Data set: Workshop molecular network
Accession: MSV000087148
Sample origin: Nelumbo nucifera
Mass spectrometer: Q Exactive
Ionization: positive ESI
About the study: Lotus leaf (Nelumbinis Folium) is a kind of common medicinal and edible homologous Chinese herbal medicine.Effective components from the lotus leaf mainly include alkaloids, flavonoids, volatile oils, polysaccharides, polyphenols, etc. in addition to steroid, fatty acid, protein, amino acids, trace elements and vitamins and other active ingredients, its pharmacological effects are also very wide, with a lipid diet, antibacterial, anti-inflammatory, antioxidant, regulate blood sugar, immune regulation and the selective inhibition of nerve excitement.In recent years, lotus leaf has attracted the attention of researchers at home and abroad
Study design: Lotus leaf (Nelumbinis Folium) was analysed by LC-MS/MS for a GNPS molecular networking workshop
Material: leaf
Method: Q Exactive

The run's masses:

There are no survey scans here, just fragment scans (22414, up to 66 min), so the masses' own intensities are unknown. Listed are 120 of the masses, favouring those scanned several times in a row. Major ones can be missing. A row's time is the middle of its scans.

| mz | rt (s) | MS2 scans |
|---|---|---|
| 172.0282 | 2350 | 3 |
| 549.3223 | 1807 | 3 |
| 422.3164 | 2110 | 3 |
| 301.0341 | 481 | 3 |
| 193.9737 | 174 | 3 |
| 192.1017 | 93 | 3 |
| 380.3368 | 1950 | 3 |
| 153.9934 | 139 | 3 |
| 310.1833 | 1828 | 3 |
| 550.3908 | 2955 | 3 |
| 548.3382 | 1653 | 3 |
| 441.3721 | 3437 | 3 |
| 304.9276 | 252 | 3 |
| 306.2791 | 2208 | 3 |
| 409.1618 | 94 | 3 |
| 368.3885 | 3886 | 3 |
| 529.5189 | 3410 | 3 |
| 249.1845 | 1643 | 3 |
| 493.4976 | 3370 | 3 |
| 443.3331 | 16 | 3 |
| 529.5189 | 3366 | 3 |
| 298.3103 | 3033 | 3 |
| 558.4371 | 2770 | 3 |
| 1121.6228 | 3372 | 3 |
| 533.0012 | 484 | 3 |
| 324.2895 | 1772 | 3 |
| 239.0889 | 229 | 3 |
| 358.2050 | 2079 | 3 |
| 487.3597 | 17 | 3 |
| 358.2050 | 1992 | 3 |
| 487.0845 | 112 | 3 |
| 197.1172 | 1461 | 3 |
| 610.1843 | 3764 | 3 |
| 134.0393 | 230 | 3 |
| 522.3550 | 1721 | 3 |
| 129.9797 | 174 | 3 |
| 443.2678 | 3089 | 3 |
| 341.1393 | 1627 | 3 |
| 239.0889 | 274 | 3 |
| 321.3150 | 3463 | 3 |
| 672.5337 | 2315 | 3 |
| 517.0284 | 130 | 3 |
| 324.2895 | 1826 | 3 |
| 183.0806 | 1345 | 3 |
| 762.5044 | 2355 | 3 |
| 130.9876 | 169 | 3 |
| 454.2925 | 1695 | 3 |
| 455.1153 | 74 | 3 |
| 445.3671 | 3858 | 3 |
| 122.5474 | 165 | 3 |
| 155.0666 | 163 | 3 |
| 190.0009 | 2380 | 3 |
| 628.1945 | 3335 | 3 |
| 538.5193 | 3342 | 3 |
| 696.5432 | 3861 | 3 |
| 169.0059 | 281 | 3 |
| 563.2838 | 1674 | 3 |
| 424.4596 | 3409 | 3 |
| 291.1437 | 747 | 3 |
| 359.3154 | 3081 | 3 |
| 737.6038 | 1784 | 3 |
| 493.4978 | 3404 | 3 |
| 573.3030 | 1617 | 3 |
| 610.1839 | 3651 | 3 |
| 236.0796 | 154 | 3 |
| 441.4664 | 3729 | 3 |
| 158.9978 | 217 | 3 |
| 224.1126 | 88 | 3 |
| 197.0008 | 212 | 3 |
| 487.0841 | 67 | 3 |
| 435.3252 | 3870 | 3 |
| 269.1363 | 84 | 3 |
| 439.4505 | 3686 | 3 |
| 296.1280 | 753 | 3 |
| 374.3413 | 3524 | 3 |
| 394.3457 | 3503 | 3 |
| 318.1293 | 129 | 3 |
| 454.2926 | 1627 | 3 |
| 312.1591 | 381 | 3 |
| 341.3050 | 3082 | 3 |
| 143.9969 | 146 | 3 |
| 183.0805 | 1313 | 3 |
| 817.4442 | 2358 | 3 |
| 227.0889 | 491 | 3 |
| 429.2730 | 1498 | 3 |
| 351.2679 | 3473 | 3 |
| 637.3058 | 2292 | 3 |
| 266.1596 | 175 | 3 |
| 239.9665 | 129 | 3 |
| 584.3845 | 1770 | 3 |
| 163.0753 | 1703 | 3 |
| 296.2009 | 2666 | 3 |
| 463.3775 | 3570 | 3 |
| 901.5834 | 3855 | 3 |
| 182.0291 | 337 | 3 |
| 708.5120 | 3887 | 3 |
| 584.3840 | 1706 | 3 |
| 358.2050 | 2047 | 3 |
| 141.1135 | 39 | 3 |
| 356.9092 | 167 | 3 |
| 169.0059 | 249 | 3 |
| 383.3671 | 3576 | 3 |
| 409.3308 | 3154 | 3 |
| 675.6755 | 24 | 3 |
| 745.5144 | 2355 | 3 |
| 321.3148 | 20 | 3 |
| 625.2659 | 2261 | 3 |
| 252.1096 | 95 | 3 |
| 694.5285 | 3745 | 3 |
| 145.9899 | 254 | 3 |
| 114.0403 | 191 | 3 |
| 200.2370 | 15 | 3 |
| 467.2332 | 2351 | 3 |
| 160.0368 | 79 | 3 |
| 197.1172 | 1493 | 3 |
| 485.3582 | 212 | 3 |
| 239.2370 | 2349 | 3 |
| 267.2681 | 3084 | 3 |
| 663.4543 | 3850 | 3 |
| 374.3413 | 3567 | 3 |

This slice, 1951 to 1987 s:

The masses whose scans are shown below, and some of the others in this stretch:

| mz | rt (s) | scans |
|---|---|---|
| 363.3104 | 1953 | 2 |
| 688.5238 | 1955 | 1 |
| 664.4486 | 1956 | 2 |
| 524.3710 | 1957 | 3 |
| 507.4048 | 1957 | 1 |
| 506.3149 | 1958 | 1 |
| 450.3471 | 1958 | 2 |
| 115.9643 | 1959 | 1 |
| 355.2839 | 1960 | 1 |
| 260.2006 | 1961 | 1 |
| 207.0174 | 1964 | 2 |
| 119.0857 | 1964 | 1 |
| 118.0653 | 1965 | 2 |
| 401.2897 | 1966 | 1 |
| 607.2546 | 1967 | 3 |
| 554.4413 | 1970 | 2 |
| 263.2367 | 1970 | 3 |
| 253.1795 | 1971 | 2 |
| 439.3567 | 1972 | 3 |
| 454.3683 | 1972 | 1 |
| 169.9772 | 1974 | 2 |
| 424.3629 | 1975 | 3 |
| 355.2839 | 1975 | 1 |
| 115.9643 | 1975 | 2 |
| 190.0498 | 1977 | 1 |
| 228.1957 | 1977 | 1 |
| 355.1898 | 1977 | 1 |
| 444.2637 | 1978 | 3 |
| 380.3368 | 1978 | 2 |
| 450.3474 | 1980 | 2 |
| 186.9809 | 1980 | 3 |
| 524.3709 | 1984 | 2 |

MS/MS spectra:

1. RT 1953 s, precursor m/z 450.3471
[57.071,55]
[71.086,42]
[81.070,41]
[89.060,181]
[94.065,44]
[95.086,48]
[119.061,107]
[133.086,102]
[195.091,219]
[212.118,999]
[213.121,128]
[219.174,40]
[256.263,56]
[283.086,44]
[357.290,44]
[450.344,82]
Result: Likely formula C29H43N3O ([M+H]+, ion C29H44N3O+). Estimated probability 0.92.
Peaks: 450.344: precursor | 357.290: C23H37N2O+ (loss of C6H7N) | 219.174: C15H23O+ | 212.118: C13H14N3+ | 195.091: C13H11N2+ | 119.061: C7H7N2+ | 95.086: C7H11+ | 94.065: C6H8N+ | 81.070: C6H9+ | 71.086: C5H11+ | 57.071: C4H9+
Structure candidates for C29H43N3O [M+H]+, most likely first: CCCCCCCCCCCCCCCC(=O)NC(=Nc1ccccc1)Nc1ccccc1 (in silico), p=0.22 | something else, p=0.78

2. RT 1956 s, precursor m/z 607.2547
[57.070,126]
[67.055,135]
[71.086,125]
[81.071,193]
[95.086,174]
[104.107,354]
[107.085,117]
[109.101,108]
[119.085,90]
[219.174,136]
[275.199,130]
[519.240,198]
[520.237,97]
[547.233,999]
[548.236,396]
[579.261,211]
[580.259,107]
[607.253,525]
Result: Likely formula C35H34N4O6 ([M+H]+, ion C35H35N4O6+). Estimated probability 0.71.
Peaks: 607.253: precursor | 579.261: C34H35N4O5+ (loss of CO) | 547.233: C33H31N4O4+ (loss of C2H4O2) | 519.240: C32H31N4O3+ (loss of C3H4O3) | 275.199: C16H25N3O+• | 219.174: C15H23O+ | 119.085: C9H11+ | 109.101: C8H13+ | 107.085: C8H11+ | 104.107: C5H14NO+ | 95.086: C7H11+ | 81.071: C6H9+ | 71.086: C5H11+ | 67.055: C5H7+ | 57.070: C4H9+

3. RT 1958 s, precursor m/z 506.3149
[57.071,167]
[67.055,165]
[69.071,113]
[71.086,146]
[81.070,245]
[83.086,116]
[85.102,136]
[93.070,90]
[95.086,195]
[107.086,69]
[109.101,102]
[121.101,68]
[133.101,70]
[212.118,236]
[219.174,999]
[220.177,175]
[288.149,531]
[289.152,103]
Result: Fragments with one fitting formula: 133.101 C10H13+, 121.101 C9H13+, 109.101 C8H13+, 107.086 C8H11+, 95.086 C7H11+, 93.070 C7H9+, 85.102 C6H13+, 83.086 C6H11+, 81.070 C6H9+.

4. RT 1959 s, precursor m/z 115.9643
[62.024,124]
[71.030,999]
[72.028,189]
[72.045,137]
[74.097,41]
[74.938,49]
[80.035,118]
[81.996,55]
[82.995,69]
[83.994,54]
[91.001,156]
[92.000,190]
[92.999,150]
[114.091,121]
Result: Unassigned.

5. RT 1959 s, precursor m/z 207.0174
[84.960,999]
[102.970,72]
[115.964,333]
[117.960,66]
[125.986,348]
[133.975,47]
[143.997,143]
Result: Likely inorganic or metal-containing ion. Estimated probability 0.80.

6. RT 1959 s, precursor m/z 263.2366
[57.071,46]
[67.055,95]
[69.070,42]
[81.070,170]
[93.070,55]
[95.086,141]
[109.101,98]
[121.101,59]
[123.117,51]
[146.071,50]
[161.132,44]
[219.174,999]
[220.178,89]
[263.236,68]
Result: Composition C18H31O+; not identified further. Estimated probability 1.00.
Peaks: 263.236: precursor | 219.174: C15H23O+ (loss of C3H8) | 161.132: C12H17+ (loss of C6H14O) | 123.117: C9H15+ (loss of C9H16O) | 121.101: C9H13+ (loss of C9H18O) | 109.101: C8H13+ (loss of C10H18O) | 95.086: C7H11+ (loss of C11H20O) | 93.070: C7H9+ (loss of C11H22O) | 81.070: C6H9+ (loss of C12H22O) | 69.070: C5H9+ (loss of C13H22O) | 67.055: C5H7+ (loss of C13H24O) | 57.071: C4H9+

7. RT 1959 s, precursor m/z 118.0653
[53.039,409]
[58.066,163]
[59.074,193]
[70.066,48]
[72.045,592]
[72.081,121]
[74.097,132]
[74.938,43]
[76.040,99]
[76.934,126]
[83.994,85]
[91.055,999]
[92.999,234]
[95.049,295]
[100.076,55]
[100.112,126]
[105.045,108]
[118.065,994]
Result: Composition C8H8N+; not identified further.

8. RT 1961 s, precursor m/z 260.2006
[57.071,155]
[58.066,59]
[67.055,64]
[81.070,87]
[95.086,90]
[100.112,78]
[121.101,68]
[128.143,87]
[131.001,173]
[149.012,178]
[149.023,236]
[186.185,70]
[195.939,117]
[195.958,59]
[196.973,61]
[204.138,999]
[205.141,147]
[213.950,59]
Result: Likely formula C17H25NO ([M+H]+, ion C17H26NO+). Estimated probability 0.78.
Peaks: 204.138: C13H18NO+ (loss of C4H8) | 128.143: C8H18N+ (loss of C9H8O) | 121.101: C9H13+ (loss of C8H13NO) | 100.112: C6H14N+ (loss of C11H12O) | 95.086: C7H11+ (loss of C10H15NO) | 81.070: C6H9+ (loss of C11H17NO) | 67.055: C5H7+ (loss of C12H19NO) | 58.066: C3H8N+ | 57.071: C4H9+

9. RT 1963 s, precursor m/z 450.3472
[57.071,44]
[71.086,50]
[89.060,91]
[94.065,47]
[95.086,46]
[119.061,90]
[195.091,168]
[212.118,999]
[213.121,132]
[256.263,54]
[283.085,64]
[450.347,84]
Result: Likely formula C29H43N3O ([M+H]+, ion C29H44N3O+). Estimated probability 0.92.
Peaks: 450.347: precursor | 256.263: C16H34NO+ (loss of C13H10N2) | 212.118: C13H14N3+ | 195.091: C13H11N2+ | 119.061: C7H7N2+ | 95.086: C7H11+ | 94.065: C6H8N+ | 71.086: C5H11+ | 57.071: C4H9+
Structure candidates for C29H43N3O [M+H]+, most likely first: CCCCCCCCCCCCCCCC(=O)NC(=Nc1ccccc1)Nc1ccccc1 (in silico), p=0.22 | something else, p=0.78

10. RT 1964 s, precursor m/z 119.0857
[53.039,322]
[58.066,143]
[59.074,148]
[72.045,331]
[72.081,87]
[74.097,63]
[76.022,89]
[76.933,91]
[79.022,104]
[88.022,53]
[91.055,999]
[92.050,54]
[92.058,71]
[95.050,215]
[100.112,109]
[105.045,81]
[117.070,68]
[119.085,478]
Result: Composition C9H11+; not identified further. Possibly formed in the source. Estimated probability 0.94.
Peaks: 119.085: precursor | 91.055: C7H7+ (loss of C2H4) | 53.039: C4H5+ (loss of C5H6)

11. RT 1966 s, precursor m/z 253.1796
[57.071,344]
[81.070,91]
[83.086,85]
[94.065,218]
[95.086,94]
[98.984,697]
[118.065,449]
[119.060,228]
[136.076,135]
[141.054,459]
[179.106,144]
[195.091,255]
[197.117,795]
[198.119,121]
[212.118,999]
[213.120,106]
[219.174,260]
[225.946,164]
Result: Likely formula C15H24O3 ([M+H]+, ion C15H25O3+). Some main peaks are unassigned, so the spectrum may be mixed.

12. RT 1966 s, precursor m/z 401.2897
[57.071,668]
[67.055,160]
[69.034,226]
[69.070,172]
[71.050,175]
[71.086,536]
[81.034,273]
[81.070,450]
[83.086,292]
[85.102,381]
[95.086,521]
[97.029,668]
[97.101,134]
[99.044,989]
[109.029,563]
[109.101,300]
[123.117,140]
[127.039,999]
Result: Composition C22H41O6+; not identified further. Estimated probability 1.00.
Peaks: 127.039: C6H7O3+ | 123.117: C9H15+ | 109.101: C8H13+ | 109.029: C6H5O2+ | 99.044: C5H7O2+ | 97.101: C7H13+ | 97.029: C5H5O2+ | 95.086: C7H11+ | 85.102: C6H13+ | 83.086: C6H11+ | 81.070: C6H9+ | 81.034: C5H5O+ | 71.086: C5H11+ | 71.050: C4H7O+ | 69.070: C5H9+ | 69.034: C4H5O+ | 67.055: C5H7+ | 57.071: C4H9+

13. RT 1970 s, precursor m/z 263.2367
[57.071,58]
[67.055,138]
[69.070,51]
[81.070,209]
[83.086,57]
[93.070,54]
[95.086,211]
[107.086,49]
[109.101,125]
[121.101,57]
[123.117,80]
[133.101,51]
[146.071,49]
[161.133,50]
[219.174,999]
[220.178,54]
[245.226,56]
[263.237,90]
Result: Composition C18H31O+; not identified further. Estimated probability 1.00.
Peaks: 263.237: precursor | 245.226: C18H29+ (loss of H2O) | 219.174: C15H23O+ (loss of C3H8) | 161.133: C12H17+ (loss of C6H14O) | 133.101: C10H13+ (loss of C8H18O) | 123.117: C9H15+ (loss of C9H16O) | 121.101: C9H13+ (loss of C9H18O) | 109.101: C8H13+ (loss of C10H18O) | 107.086: C8H11+ (loss of C10H20O) | 95.086: C7H11+ (loss of C11H20O) | 93.070: C7H9+ (loss of C11H22O) | 83.086: C6H11+ (loss of C12H20O) | 81.070: C6H9+ (loss of C12H22O) | 69.070: C5H9+ (loss of C13H22O) | 67.055: C5H7+ (loss of C13H24O) | 57.071: C4H9+

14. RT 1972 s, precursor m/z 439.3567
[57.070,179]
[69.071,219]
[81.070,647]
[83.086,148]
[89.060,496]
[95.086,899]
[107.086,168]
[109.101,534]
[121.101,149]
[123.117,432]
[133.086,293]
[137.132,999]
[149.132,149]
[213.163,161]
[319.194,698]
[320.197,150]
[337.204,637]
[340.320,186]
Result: Composition C30H47O2+; not identified further. Possibly formed in the source. Estimated probability 1.00.
Peaks: 213.163: C16H21+ | 149.132: C11H17+ | 137.132: C10H17+ | 123.117: C9H15+ | 121.101: C9H13+ | 109.101: C8H13+ | 107.086: C8H11+ | 95.086: C7H11+ | 83.086: C6H11+ | 81.070: C6H9+ | 69.071: C5H9+ | 57.070: C4H9+

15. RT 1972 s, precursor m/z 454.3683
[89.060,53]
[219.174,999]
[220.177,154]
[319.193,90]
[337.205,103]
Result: Tentative composition C30H48NO2+. Estimated probability 0.51.
Peaks: 219.174: C15H23O+

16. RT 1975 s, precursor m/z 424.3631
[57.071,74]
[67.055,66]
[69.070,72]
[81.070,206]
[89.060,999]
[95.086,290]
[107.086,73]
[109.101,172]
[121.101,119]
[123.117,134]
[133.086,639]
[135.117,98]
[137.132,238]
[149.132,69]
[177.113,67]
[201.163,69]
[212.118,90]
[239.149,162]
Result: [M+NH4]+ of C22H46O6; probably Laureth-5, CCCCCCCCCCCCOCCOCCOCCOCCOCCO or a near isomer. Estimated probability 0.73.
Peaks: 239.149: C10H23O6+ (loss of C12H27N) | 149.132: C11H17+ | 137.132: C10H17+ | 135.117: C10H15+ | 123.117: C9H15+ | 121.101: C9H13+ | 109.101: C8H13+ | 107.086: C8H11+ | 95.086: C7H11+ | 81.070: C6H9+ | 69.070: C5H9+ | 67.055: C5H7+ | 57.071: C4H9+
Structure candidates for C22H46O6 [M+NH4]+, most likely first: Laureth-5, CCCCCCCCCCCCOCCOCCOCCOCCOCCO, p=0.25 | CCCCCCC(C)CCCCOCCOCCOCCOCCOCCO, p=0.03 | CCCCCCCCC(C)CCOCCOCCOCCOCCOCCO, p=0.03 | something else, p=0.69

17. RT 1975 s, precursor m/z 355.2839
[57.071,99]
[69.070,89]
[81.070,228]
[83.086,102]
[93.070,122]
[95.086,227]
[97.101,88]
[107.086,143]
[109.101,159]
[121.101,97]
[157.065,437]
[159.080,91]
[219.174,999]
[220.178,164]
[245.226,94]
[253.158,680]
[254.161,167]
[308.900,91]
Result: Likely formula C21H38O4 ([M+H]+, ion C21H39O4+). Some main peaks are unassigned, so the spectrum may be mixed.

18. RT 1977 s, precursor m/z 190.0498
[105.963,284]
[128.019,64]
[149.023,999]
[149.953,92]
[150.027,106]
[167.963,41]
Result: Tentative composition C10H8NO3+. Estimated probability 0.53.
Peaks: 149.023: C8H5O3+ (loss of C2H3N)

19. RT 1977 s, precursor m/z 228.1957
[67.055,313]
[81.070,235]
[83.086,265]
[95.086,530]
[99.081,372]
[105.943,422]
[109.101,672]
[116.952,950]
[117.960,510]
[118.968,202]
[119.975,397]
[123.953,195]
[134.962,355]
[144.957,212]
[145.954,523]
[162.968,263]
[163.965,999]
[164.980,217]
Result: Tentative composition C13H26NO2+.

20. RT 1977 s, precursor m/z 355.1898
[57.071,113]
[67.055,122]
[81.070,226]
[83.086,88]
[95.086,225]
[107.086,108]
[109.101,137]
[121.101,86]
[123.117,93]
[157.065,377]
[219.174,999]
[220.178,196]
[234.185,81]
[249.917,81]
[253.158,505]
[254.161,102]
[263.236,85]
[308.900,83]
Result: Likely formula C22H26O4 ([M+H]+, ion C22H27O4+). Estimated probability 0.95. Class: Steroids and steroid derivatives.
Peaks: 253.158: C18H21O+ (loss of C4H6O3) | 219.174: C15H23O+ (loss of C7H4O3) | 157.065: C11H9O+ (loss of C11H18O3) | 123.117: C9H15+ | 121.101: C9H13+ | 109.101: C8H13+ | 107.086: C8H11+ | 95.086: C7H11+ | 83.086: C6H11+ | 81.070: C6H9+ | 67.055: C5H7+ | 57.071: C4H9+
Structure candidates for C22H26O4 [M+H]+, most likely first: CC(=O)Oc1ccc2c(c1)C=CC1C2CCC2(C)C(OC(C)=O)CCC12 (in silico), p=0.13 | something else, p=0.87

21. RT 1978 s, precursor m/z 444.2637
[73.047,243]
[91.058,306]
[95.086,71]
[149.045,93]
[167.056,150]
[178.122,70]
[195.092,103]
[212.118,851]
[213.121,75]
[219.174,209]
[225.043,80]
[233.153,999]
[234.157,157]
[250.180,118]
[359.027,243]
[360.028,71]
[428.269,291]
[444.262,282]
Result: Fragments with one fitting formula: 149.045 C5H9O5+, 95.086 C7H11+.

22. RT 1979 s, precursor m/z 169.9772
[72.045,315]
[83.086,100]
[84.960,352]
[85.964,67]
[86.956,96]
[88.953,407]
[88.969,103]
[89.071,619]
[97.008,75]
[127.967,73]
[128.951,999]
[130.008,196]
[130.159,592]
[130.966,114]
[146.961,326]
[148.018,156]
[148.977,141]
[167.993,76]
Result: Likely inorganic or metal-containing ion. Estimated probability 0.80.

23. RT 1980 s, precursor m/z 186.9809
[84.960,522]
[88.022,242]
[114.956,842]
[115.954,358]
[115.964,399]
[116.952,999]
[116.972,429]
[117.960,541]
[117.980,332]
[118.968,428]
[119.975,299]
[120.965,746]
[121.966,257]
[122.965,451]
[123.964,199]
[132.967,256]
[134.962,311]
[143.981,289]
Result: Likely inorganic or metal-containing ion. Estimated probability 0.80.

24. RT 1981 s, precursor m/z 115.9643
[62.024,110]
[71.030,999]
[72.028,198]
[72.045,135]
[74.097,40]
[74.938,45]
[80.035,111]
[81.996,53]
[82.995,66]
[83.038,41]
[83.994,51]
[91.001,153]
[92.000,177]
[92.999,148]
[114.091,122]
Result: No annotation.

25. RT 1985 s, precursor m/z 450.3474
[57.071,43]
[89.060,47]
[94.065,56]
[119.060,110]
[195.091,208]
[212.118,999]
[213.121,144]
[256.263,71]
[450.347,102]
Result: Likely formula C29H43N3O ([M+H]+, ion C29H44N3O+). Estimated probability 0.93.
Peaks: 450.347: precursor | 256.263: C16H34NO+ (loss of C13H10N2) | 212.118: C13H14N3+ | 195.091: C13H11N2+ | 119.060: C7H7N2+ | 94.065: C6H8N+ | 57.071: C4H9+
Structure candidates for C29H43N3O [M+H]+, most likely first: CCCCCCCCCCCCCCCC(=O)NC(=Nc1ccccc1)Nc1ccccc1 (in silico), p=0.22 | something else, p=0.78

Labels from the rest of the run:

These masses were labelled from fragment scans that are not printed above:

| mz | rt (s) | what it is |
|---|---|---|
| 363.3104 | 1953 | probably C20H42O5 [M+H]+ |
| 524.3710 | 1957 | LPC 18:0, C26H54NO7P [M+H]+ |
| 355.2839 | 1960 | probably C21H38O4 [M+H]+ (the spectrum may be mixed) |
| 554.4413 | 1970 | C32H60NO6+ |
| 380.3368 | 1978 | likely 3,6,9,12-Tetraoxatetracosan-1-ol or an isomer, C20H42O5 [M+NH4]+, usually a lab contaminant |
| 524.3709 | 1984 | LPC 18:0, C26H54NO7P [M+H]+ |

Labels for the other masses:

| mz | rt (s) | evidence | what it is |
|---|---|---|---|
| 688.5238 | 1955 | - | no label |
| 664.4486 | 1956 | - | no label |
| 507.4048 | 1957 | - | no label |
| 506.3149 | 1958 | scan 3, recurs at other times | no label (perhaps background, or a peak's tail) |
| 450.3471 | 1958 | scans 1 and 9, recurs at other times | probably C29H43N3O [M+H]+ (perhaps background, or a peak's tail) |
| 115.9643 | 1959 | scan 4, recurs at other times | no label (perhaps background, or a peak's tail) |
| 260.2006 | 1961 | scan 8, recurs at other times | probably C17H25NO [M+H]+ (perhaps background, or a peak's tail) |
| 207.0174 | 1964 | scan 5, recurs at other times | probably an inorganic or metal-containing ion (perhaps background, or a peak's tail) |
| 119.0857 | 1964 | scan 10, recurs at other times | probably C9H11+ (perhaps background, or a peak's tail) |
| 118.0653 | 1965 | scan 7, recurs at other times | probably C8H8N+ (perhaps background, or a peak's tail) |
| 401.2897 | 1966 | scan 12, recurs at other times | C22H41O6+ (perhaps background, or a peak's tail) |
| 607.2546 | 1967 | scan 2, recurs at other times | probably C35H34N4O6 [M+H]+ (perhaps background, or a peak's tail) |
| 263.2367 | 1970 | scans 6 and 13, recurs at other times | C18H31O+ (perhaps background, or a peak's tail) |
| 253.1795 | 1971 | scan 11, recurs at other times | probably C15H24O3 [M+H]+ (the spectrum may be mixed) (perhaps background, or a peak's tail) |
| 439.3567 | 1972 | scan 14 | C30H47O2+ |
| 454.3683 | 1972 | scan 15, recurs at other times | tentatively C30H48NO2+ (perhaps background, or a peak's tail) |
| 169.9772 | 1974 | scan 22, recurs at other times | probably an inorganic or metal-containing ion (perhaps background, or a peak's tail) |
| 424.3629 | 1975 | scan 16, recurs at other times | likely Laureth-5 or an isomer, C22H46O6 [M+NH4]+, usually a lab contaminant (perhaps background, or a peak's tail) |
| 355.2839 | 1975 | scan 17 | probably C21H38O4 [M+H]+ (the spectrum may be mixed) |
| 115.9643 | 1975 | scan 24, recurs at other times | no label (perhaps background, or a peak's tail) |
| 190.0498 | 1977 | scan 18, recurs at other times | tentatively C10H8NO3+ (perhaps background, or a peak's tail) |
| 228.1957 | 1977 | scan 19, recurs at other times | tentatively C13H26NO2+ (perhaps background, or a peak's tail) |
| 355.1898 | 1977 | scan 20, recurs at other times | probably C22H26O4 [M+H]+ (perhaps background, or a peak's tail) |
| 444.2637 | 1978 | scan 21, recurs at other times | no label (perhaps background, or a peak's tail) |
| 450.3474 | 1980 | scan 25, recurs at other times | probably C29H43N3O [M+H]+ (perhaps background, or a peak's tail) |
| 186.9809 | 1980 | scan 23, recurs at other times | probably an inorganic or metal-containing ion (perhaps background, or a peak's tail) |